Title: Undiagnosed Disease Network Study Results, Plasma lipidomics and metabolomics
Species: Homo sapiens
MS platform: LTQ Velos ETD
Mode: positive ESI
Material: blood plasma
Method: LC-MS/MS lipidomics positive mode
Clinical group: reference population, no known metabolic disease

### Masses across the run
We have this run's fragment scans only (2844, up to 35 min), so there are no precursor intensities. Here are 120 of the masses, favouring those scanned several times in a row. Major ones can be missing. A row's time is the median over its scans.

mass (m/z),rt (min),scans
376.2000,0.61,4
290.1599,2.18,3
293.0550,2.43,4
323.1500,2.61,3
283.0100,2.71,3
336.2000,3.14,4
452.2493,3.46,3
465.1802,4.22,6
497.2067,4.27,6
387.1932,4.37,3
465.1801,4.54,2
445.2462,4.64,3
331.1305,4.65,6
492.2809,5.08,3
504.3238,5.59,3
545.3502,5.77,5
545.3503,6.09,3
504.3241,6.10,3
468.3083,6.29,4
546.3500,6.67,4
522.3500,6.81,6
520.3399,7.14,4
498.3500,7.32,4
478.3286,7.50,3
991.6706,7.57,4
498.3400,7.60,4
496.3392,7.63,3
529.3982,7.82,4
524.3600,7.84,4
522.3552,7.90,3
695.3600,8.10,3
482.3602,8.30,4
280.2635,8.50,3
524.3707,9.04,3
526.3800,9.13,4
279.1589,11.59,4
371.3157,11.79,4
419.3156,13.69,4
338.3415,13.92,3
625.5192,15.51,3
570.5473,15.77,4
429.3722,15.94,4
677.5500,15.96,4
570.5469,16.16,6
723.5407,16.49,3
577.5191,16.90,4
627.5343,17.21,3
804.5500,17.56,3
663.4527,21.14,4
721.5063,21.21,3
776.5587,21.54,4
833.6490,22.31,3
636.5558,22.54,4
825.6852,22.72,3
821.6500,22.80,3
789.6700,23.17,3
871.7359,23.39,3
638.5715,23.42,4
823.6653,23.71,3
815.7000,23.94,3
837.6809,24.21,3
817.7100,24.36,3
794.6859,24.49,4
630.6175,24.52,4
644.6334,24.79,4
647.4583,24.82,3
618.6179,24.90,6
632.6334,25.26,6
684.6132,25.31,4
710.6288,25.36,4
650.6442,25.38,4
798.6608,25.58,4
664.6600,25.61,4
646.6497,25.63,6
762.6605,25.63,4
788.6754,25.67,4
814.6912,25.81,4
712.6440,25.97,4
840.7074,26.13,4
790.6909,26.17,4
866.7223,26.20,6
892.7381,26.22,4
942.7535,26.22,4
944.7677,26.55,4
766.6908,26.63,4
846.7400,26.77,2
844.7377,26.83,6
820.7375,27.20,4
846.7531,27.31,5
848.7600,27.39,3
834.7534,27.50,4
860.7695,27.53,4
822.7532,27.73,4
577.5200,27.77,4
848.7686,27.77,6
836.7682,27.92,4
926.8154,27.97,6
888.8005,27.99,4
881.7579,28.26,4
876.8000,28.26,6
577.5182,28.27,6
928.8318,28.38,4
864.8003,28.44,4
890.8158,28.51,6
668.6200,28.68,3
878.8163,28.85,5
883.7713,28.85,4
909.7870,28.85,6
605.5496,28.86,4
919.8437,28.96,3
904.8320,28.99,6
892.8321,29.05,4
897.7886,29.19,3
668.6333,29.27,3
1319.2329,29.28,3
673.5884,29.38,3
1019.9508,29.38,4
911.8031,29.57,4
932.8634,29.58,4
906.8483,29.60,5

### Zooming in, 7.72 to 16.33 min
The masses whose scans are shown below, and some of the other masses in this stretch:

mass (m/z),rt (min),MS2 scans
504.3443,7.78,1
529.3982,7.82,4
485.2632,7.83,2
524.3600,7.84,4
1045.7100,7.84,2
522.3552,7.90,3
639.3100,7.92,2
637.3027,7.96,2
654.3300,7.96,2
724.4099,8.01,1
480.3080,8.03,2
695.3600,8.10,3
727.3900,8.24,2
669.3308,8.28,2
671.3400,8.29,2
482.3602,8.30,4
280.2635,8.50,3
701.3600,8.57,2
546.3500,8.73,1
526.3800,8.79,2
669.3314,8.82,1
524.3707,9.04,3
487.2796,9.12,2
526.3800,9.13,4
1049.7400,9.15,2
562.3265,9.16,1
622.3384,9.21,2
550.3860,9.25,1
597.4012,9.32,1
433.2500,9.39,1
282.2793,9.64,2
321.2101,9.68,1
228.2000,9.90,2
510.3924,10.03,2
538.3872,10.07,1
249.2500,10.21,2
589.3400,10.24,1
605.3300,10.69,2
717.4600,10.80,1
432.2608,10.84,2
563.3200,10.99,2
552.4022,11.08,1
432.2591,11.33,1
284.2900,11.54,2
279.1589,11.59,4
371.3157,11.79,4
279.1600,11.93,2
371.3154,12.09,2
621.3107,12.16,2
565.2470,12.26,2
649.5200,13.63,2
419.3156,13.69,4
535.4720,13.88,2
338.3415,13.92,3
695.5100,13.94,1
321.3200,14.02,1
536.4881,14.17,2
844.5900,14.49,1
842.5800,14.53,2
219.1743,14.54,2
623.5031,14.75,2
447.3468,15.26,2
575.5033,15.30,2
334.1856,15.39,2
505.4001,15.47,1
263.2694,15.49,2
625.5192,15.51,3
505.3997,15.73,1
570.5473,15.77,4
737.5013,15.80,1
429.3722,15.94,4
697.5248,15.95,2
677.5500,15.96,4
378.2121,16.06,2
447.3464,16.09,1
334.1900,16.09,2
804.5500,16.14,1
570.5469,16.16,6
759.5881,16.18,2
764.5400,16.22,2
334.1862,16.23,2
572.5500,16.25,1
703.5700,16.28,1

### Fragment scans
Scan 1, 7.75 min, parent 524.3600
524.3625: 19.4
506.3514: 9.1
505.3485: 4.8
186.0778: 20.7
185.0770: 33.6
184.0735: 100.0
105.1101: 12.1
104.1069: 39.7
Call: Best ion formula, uncertain: C26H53NO7P+. What was isolated is the M+2 isotope of that ion. Estimated probability 0.80.

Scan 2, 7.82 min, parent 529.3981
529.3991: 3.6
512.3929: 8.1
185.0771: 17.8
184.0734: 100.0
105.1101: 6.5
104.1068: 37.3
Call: Fragments with one fitting formula: 104.1068 C5H14NO+. Often a marker: 104.1068 (choline); isomers are possible. Formula candidates: C25H58N2O7P+, score 0.41.

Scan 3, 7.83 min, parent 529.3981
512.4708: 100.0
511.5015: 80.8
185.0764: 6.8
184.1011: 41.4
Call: Best ion formula, uncertain: C32H53N2O4+. A better scan would help confirm this. Some main peaks are unassigned, so the spectrum may be mixed.

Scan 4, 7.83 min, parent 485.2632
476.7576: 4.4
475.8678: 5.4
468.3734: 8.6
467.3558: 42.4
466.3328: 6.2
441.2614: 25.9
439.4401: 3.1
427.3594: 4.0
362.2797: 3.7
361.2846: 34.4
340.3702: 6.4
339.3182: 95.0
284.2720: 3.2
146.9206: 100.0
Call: Composition C23H43NaO7P+; not identified further. A better scan would help confirm this.

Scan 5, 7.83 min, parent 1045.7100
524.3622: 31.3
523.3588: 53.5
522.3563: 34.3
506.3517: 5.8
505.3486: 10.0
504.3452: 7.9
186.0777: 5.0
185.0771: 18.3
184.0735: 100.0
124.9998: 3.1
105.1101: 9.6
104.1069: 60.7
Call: Composition C52H105N2O14P2+; not identified further. What was isolated is the M+2 isotope of that ion. Estimated probability 0.95.

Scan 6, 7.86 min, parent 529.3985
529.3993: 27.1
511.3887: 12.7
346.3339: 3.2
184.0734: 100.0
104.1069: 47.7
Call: Neutral losses: H2O to 511.3887. Formula candidates: C32H53N2O4+, score 0.67; C25H58N2O7P+, score 0.30. The first would be C32H52N2O4 as [M+H]+. If C32H53N2O4+: fragment formulas: 511.3887 C32H51N2O3+, 104.1069 C5H14NO+.

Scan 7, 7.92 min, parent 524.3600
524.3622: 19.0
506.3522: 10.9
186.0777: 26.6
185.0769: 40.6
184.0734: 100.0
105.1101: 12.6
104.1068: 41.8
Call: Best ion formula, uncertain: C26H53NO7P+. What was isolated is the M+2 isotope of that ion. Estimated probability 0.77.

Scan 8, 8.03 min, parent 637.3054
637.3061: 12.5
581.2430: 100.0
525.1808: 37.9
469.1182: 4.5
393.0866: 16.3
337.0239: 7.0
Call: Best ion formula, uncertain: C33H51O8P2+. Another ion of the same compound would help confirm this. Estimated probability 0.68.
Assigned peaks: 637.3061 C33H51O8P2+ precursor; 581.2430 C29H43O8P2+ (loss of C4H8); 525.1808 C25H35O8P2+; 469.1182 C21H27O8P2+; 393.0866 C15H23O8P2+; 337.0239 C11H15O8P2+

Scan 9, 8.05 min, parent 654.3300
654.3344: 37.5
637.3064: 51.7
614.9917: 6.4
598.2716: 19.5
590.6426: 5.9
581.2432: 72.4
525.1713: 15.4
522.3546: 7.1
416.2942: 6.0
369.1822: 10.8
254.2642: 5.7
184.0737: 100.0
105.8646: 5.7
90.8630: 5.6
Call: Best ion formula, uncertain: C33H54NO8P2+. Estimated probability 0.62.
Assigned peaks: 654.3344 C33H54NO8P2+ precursor; 637.3064 C33H51O8P2+ (loss of NH3); 598.2716 C29H46NO8P2+ (loss of C4H8); 581.2432 C29H43O8P2+ (loss of C4H11N); 369.1822 C19H30O5P+; 184.0737 C5H15NO4P+

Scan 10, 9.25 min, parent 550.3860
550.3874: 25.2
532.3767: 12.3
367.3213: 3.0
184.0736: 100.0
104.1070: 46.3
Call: [M+H]+ of LPC 20:1, C28H56NO7P (rule-based lipid annotation).
Assigned peaks: 550.3874 C28H57NO7P+ precursor; 532.3767 C28H55NO6P+ (loss of H2O); 184.0736 C5H15NO4P+; 104.1070 C5H14NO+

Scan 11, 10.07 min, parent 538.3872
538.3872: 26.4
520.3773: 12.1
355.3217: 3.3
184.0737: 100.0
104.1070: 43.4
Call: LPC 19:0, C27H56NO7P, [M+H]+; lysophosphatidylcholine by its class-specific fragments.
Assigned peaks: 538.3872 C27H57NO7P+ precursor; 520.3773 C27H55NO6P+ (loss of H2O); 184.0737 C5H15NO4P+; 104.1070 C5H14NO+

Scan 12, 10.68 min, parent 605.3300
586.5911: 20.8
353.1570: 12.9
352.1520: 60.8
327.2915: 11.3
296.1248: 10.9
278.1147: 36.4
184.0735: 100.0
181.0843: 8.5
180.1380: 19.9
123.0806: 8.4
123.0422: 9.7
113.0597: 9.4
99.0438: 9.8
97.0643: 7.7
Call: Fragments with one fitting formula: 123.0806 C8H11O+, 113.0597 C6H9O2+.

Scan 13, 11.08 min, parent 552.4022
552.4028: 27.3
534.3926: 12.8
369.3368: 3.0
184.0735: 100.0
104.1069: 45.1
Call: lysophosphatidylcholine; LPC 20:0; C28H58NO7P; [M+H]+. Branching and the place of the chain on the backbone are not determined.
Assigned peaks: 552.4028 C28H59NO7P+ precursor; 534.3926 C28H57NO6P+ (loss of H2O); 184.0735 C5H15NO4P+; 104.1069 C5H14NO+

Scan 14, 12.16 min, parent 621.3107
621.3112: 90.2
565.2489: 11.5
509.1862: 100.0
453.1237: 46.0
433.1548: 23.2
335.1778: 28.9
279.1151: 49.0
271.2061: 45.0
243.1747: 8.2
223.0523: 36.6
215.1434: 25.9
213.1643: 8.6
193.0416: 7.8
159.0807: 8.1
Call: Ion C33H51O7P2+, likely [M+H]+ of C33H50O7P2; structure open. Estimated probability 0.96. Class: Benzene and substituted derivatives.
Assigned peaks: 621.3112 C33H51O7P2+ precursor; 565.2489 C29H43O7P2+ (loss of C4H8); 509.1862 C25H35O7P2+; 453.1237 C21H27O7P2+; 433.1548 C19H31O7P2+; 335.1778 C19H28O3P+; 279.1151 C15H20O3P+; 271.2061 C19H27O+; 243.1747 C17H23O+; 223.0523 C11H12O3P+; 215.1434 C15H19O+; 213.1643 C16H21+; 159.0807 C11H11O+

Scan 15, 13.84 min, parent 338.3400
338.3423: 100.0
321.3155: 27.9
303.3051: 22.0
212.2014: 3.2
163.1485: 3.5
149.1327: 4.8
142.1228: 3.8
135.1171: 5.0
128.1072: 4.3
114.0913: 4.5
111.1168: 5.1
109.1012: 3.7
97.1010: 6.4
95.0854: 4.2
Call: [M+H]+ of FA 22:1 amide, C22H43NO; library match, given at the level the spectrum supports. Compound class: fatty acid amide.
Assigned peaks: 338.3423 C22H44NO+ precursor; 321.3155 C22H41O+ (loss of NH3); 303.3051 C22H39+ (loss of H2O + NH3); 212.2014 C13H26NO+; 163.1485 C12H19+; 149.1327 C11H17+; 142.1228 C8H16NO+; 135.1171 C10H15+; 128.1072 C7H14NO+; 114.0913 C6H12NO+; 111.1168 C8H15+; 109.1012 C8H13+; 97.1010 C7H13+

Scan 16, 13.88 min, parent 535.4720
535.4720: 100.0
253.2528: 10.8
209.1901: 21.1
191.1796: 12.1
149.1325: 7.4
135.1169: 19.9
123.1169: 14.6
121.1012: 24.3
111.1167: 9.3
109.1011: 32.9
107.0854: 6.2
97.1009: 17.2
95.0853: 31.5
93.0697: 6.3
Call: Composition C34H63O4+; not identified further. Estimated probability 0.95. Class: Glycerolipids.
Assigned peaks: 535.4720 C34H63O4+ precursor; 253.2528 C17H33O+; 209.1901 C14H25O+; 191.1796 C14H23+; 149.1325 C11H17+; 135.1169 C10H15+; 123.1169 C9H15+; 121.1012 C9H13+; 111.1167 C8H15+; 109.1011 C8H13+; 107.0854 C8H11+; 97.1009 C7H13+; 95.0853 C7H11+; 93.0697 C7H9+

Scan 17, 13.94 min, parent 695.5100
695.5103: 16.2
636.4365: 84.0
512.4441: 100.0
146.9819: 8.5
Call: Ion C37H73N2NaO6P+, likely [M+Na]+ of C37H73N2O6P; structure open. Estimated probability 0.99. Class: Sphingolipids.
Assigned peaks: 695.5103 C37H73N2NaO6P+ precursor; 636.4365 C34H64NNaO6P+ (loss of C3H9N); 146.9819 C2H5NaO4P+

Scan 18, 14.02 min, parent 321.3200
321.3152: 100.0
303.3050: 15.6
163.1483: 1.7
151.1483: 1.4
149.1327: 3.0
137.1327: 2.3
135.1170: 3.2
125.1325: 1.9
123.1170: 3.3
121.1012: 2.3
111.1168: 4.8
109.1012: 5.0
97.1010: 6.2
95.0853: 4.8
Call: Fragments with one fitting formula: 121.1012 C9H13+, 111.1168 C8H15+, 109.1012 C8H13+, 97.1010 C7H13+, 95.0853 C7H11+.

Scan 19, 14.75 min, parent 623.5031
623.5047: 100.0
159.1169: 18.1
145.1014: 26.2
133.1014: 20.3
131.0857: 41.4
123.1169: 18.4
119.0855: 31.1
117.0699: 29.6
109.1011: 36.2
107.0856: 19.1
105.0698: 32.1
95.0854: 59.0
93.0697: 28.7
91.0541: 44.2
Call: Ion C41H67O4+, likely [M+H-H2O]+ of C41H68O5; structure open. Estimated probability 0.96. Class: Glycerolipids.
Assigned peaks: 623.5047 C41H67O4+ precursor; 159.1169 C12H15+; 145.1014 C11H13+; 133.1014 C10H13+; 131.0857 C10H11+; 123.1169 C9H15+; 119.0855 C9H11+; 117.0699 C9H9+; 109.1011 C8H13+; 107.0856 C8H11+; 105.0698 C8H9+; 95.0854 C7H11+; 93.0697 C7H9+; 91.0541 C7H7+

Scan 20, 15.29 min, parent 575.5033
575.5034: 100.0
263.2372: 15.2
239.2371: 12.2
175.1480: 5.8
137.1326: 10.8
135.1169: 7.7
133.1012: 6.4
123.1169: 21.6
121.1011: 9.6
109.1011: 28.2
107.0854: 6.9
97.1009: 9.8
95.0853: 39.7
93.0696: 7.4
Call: Composition C37H67O4+; not identified further. Estimated probability 0.99. Class: Glycerolipids.
Assigned peaks: 575.5034 C37H67O4+ precursor; 263.2372 C18H31O+; 239.2371 C16H31O+; 175.1480 C13H19+; 137.1326 C10H17+; 135.1169 C10H15+; 133.1012 C10H13+; 123.1169 C9H15+; 121.1011 C9H13+; 109.1011 C8H13+; 107.0854 C8H11+; 97.1009 C7H13+; 95.0853 C7H11+; 93.0696 C7H9+

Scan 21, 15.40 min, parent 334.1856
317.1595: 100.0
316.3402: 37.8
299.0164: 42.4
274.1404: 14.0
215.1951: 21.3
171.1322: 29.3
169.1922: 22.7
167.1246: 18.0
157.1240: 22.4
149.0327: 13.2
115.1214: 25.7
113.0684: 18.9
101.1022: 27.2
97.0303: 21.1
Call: Neutral losses: NH3 to 317.1595.

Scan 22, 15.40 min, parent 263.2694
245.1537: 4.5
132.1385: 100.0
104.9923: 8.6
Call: Best ion formula, uncertain: C14H35N2O2+. Estimated probability 0.74.
Assigned peaks: 132.1385 C7H18NO+

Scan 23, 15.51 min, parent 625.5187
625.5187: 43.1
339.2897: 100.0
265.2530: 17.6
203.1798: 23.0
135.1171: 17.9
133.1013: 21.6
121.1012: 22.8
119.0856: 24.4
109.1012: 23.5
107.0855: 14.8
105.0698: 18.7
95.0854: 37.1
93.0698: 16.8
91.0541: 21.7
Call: Ion C41H69O4+, likely [M+H-H2O]+ of C41H70O5; structure open. Estimated probability 0.98. Class: Glycerolipids.
Assigned peaks: 625.5187 C41H69O4+ precursor; 339.2897 C21H39O3+; 265.2530 C18H33O+; 203.1798 C15H23+; 135.1171 C10H15+; 133.1013 C10H13+; 121.1012 C9H13+; 119.0856 C9H11+; 109.1012 C8H13+; 107.0855 C8H11+; 105.0698 C8H9+; 95.0854 C7H11+; 93.0698 C7H9+; 91.0541 C7H7+

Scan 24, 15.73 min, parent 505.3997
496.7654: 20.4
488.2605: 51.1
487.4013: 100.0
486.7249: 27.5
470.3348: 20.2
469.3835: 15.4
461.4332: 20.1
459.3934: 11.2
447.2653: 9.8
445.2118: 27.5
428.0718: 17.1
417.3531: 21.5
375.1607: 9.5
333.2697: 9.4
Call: Best ion formula, uncertain: C30H53N2O4+. A better scan would help confirm this. Some main peaks are unassigned, so the spectrum may be mixed.

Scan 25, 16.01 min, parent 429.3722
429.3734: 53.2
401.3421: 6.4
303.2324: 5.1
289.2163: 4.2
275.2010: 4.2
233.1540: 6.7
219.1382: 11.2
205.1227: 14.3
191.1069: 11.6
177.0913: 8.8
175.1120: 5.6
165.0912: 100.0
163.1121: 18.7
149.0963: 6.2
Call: Composition C29H49O2+; not identified further. Estimated probability 0.99. Class: Prenol lipids.
Assigned peaks: 429.3734 C29H49O2+ precursor; 401.3421 C27H45O2+ (loss of C2H4); 303.2324 C20H31O2+; 289.2163 C19H29O2+; 275.2010 C18H27O2+; 233.1540 C15H21O2+; 219.1382 C14H19O2+; 205.1227 C13H17O2+; 191.1069 C12H15O2+; 177.0913 C11H13O2+; 175.1120 C12H15O+; 165.0912 C10H13O2+; 163.1121 C11H15O+; 149.0963 C10H13O+

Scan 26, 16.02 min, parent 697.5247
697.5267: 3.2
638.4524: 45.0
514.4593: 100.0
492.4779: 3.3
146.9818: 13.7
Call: [M+Na]+ of SM 32:1;O2, C37H75N2O6P. Estimated probability 0.97.
Assigned peaks: 697.5267 C37H75N2NaO6P+ precursor; 638.4524 C34H66NNaO6P+ (loss of C3H9N); 514.4593 C32H61NNaO2+; 146.9818 C2H5NaO4P+

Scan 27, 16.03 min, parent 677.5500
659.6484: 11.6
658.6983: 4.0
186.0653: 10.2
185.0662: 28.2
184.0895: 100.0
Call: Best ion formula, uncertain: C37H76N2O6P+. What was isolated is the M+2 isotope of that ion. Estimated probability 0.61.

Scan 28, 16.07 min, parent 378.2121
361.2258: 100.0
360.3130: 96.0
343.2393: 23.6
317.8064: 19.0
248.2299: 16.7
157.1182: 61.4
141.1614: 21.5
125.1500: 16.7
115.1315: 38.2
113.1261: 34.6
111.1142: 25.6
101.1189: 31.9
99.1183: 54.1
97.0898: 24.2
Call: Best ion formula, uncertain: C17H32NO8+. A better scan would help confirm this. Some main peaks are unassigned, so the spectrum may be mixed.

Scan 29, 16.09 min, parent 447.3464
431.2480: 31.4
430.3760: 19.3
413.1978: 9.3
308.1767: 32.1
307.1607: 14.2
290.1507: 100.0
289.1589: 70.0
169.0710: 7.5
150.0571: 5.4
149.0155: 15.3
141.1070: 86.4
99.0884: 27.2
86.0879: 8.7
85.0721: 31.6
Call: Best ion formula, uncertain: C28H47O4+. Some main peaks are unassigned, so the spectrum may be mixed.

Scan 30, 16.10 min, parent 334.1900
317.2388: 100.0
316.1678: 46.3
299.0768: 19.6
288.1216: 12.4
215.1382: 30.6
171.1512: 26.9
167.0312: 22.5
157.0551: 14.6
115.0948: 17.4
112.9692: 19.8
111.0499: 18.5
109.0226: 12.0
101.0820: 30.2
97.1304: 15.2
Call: Fragments with one fitting formula: 101.0820 C3H9N4+.

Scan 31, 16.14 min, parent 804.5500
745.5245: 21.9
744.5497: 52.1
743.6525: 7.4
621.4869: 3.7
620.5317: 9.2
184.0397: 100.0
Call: Best ion formula, uncertain: C44H80NNaO8P+. Estimated probability 0.66.
Assigned peaks: 184.0397 C11H6NO2+

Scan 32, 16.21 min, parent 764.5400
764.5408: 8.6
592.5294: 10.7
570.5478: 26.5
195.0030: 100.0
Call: Best ion formula, uncertain: C40H79NO10P+. A better scan would help confirm this. Some main peaks are unassigned, so the spectrum may be mixed.

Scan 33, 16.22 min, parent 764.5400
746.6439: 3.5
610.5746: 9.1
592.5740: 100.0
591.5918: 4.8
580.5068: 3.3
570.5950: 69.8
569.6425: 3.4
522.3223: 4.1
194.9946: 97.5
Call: Best ion formula, uncertain: C40H79NO10P+. A better scan would help confirm this.

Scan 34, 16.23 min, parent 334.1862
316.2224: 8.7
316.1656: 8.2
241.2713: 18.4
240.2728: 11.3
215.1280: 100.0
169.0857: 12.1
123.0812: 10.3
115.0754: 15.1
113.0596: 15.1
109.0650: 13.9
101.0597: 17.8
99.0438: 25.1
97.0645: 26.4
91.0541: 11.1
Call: Formula candidates: C15H28NO7+, score 0.75. If C15H28NO7+: fragments: 215.1280 C11H19O4+, 169.0857 C9H13O3+, 123.0812 C8H11O+, 115.0754 C6H11O2+, 113.0596 C6H9O2+, 109.0650 C7H9O+, 101.0597 C5H9O2+, 99.0438 C5H7O2+, 97.0645 C6H9O+, 91.0541 C7H7+.

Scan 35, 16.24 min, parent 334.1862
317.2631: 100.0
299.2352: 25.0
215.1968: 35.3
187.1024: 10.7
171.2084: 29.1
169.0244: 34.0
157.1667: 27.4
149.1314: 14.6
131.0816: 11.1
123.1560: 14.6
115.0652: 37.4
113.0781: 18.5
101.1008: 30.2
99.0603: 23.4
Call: Fragments with one fitting formula: 131.0816 C5H11N2O2+.

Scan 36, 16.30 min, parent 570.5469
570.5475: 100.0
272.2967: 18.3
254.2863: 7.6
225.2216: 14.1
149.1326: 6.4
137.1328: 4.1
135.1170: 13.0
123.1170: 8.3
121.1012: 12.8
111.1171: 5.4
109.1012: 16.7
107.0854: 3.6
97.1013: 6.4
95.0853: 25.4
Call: Fragments with one fitting formula: 149.1326 C11H17+, 137.1328 C10H17+, 135.1170 C10H15+, 123.1170 C9H15+, 121.1012 C9H13+, 111.1171 C8H15+, 109.1012 C8H13+, 107.0854 C8H11+, 97.1013 C7H13+, 95.0853 C7H11+.

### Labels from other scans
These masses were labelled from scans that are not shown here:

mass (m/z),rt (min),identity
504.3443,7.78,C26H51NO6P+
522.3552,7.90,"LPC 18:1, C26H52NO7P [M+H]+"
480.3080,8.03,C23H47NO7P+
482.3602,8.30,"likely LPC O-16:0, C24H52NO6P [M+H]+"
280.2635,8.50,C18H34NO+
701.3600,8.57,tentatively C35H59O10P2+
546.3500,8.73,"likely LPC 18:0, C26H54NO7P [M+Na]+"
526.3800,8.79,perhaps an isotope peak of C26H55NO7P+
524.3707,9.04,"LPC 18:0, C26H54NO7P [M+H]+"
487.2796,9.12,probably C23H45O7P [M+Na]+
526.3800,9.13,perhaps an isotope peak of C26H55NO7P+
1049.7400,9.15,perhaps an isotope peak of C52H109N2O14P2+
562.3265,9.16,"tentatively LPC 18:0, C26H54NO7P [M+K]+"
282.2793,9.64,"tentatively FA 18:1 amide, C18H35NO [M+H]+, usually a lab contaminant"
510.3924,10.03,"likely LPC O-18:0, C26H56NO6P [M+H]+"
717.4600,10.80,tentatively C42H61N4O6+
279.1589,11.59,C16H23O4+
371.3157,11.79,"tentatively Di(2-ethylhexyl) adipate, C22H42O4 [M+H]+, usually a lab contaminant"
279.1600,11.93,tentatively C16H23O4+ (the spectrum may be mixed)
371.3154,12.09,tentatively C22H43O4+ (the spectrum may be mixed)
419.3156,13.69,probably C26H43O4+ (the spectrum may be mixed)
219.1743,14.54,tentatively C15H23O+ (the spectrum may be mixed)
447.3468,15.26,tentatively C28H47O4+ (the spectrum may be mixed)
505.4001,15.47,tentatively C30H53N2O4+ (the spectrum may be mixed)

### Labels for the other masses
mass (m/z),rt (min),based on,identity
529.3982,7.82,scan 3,tentatively C32H53N2O4+ (the spectrum may be mixed)
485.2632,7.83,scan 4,probably C23H43NaO7P+
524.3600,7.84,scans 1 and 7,perhaps an isotope peak of C26H53NO7P+
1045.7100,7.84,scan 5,perhaps an isotope peak of C52H105N2O14P2+
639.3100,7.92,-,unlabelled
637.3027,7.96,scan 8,tentatively C33H51O8P2+
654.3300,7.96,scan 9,tentatively C33H54NO8P2+
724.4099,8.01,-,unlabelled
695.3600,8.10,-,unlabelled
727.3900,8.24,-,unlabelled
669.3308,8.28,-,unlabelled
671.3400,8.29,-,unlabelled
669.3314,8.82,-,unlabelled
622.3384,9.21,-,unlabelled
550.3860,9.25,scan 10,"LPC 20:1, C28H56NO7P [M+H]+"
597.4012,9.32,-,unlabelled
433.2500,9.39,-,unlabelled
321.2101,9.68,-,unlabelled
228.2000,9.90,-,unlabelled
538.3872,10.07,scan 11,"LPC 19:0, C27H56NO7P [M+H]+"
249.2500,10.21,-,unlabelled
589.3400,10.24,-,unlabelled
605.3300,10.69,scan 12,unlabelled
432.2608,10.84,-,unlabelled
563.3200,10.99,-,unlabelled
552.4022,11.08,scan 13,"LPC 20:0, C28H58NO7P [M+H]+"
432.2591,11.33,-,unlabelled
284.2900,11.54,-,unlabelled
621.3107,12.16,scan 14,probably C33H50O7P2 [M+H]+
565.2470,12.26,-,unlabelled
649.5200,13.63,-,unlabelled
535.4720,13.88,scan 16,C34H63O4+
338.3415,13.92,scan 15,"putatively FA 22:1 amide, C22H43NO [M+H]+, usually a lab contaminant"
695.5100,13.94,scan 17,probably C37H73N2O6P [M+Na]+
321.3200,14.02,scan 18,unlabelled
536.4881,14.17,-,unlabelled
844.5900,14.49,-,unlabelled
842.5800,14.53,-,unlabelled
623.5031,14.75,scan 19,probably C41H68O5 [M+H-H2O]+
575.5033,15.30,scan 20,C37H67O4+
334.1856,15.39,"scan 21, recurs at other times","unlabelled (perhaps background, or a peak's tail)"
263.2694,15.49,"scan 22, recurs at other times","tentatively C14H35N2O2+ (perhaps background, or a peak's tail)"
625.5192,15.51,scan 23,probably C41H70O5 [M+H-H2O]+
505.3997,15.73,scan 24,tentatively C30H53N2O4+ (the spectrum may be mixed)
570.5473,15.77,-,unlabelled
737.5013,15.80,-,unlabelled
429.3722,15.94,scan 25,C29H49O2+
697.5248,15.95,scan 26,"SM 32:1;O2, C37H75N2O6P [M+Na]+"
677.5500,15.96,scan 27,perhaps an isotope peak of C37H76N2O6P+
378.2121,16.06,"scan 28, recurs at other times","tentatively C17H32NO8+ (the spectrum may be mixed) (perhaps background, or a peak's tail)"
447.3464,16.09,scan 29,tentatively C28H47O4+ (the spectrum may be mixed)
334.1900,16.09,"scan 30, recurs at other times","unlabelled (perhaps background, or a peak's tail)"
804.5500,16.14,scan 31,tentatively C44H80NNaO8P+
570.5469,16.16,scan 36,unlabelled
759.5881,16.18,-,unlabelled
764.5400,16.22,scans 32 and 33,tentatively C40H79NO10P+ (the spectrum may be mixed)
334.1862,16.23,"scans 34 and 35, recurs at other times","unlabelled (perhaps background, or a peak's tail)"
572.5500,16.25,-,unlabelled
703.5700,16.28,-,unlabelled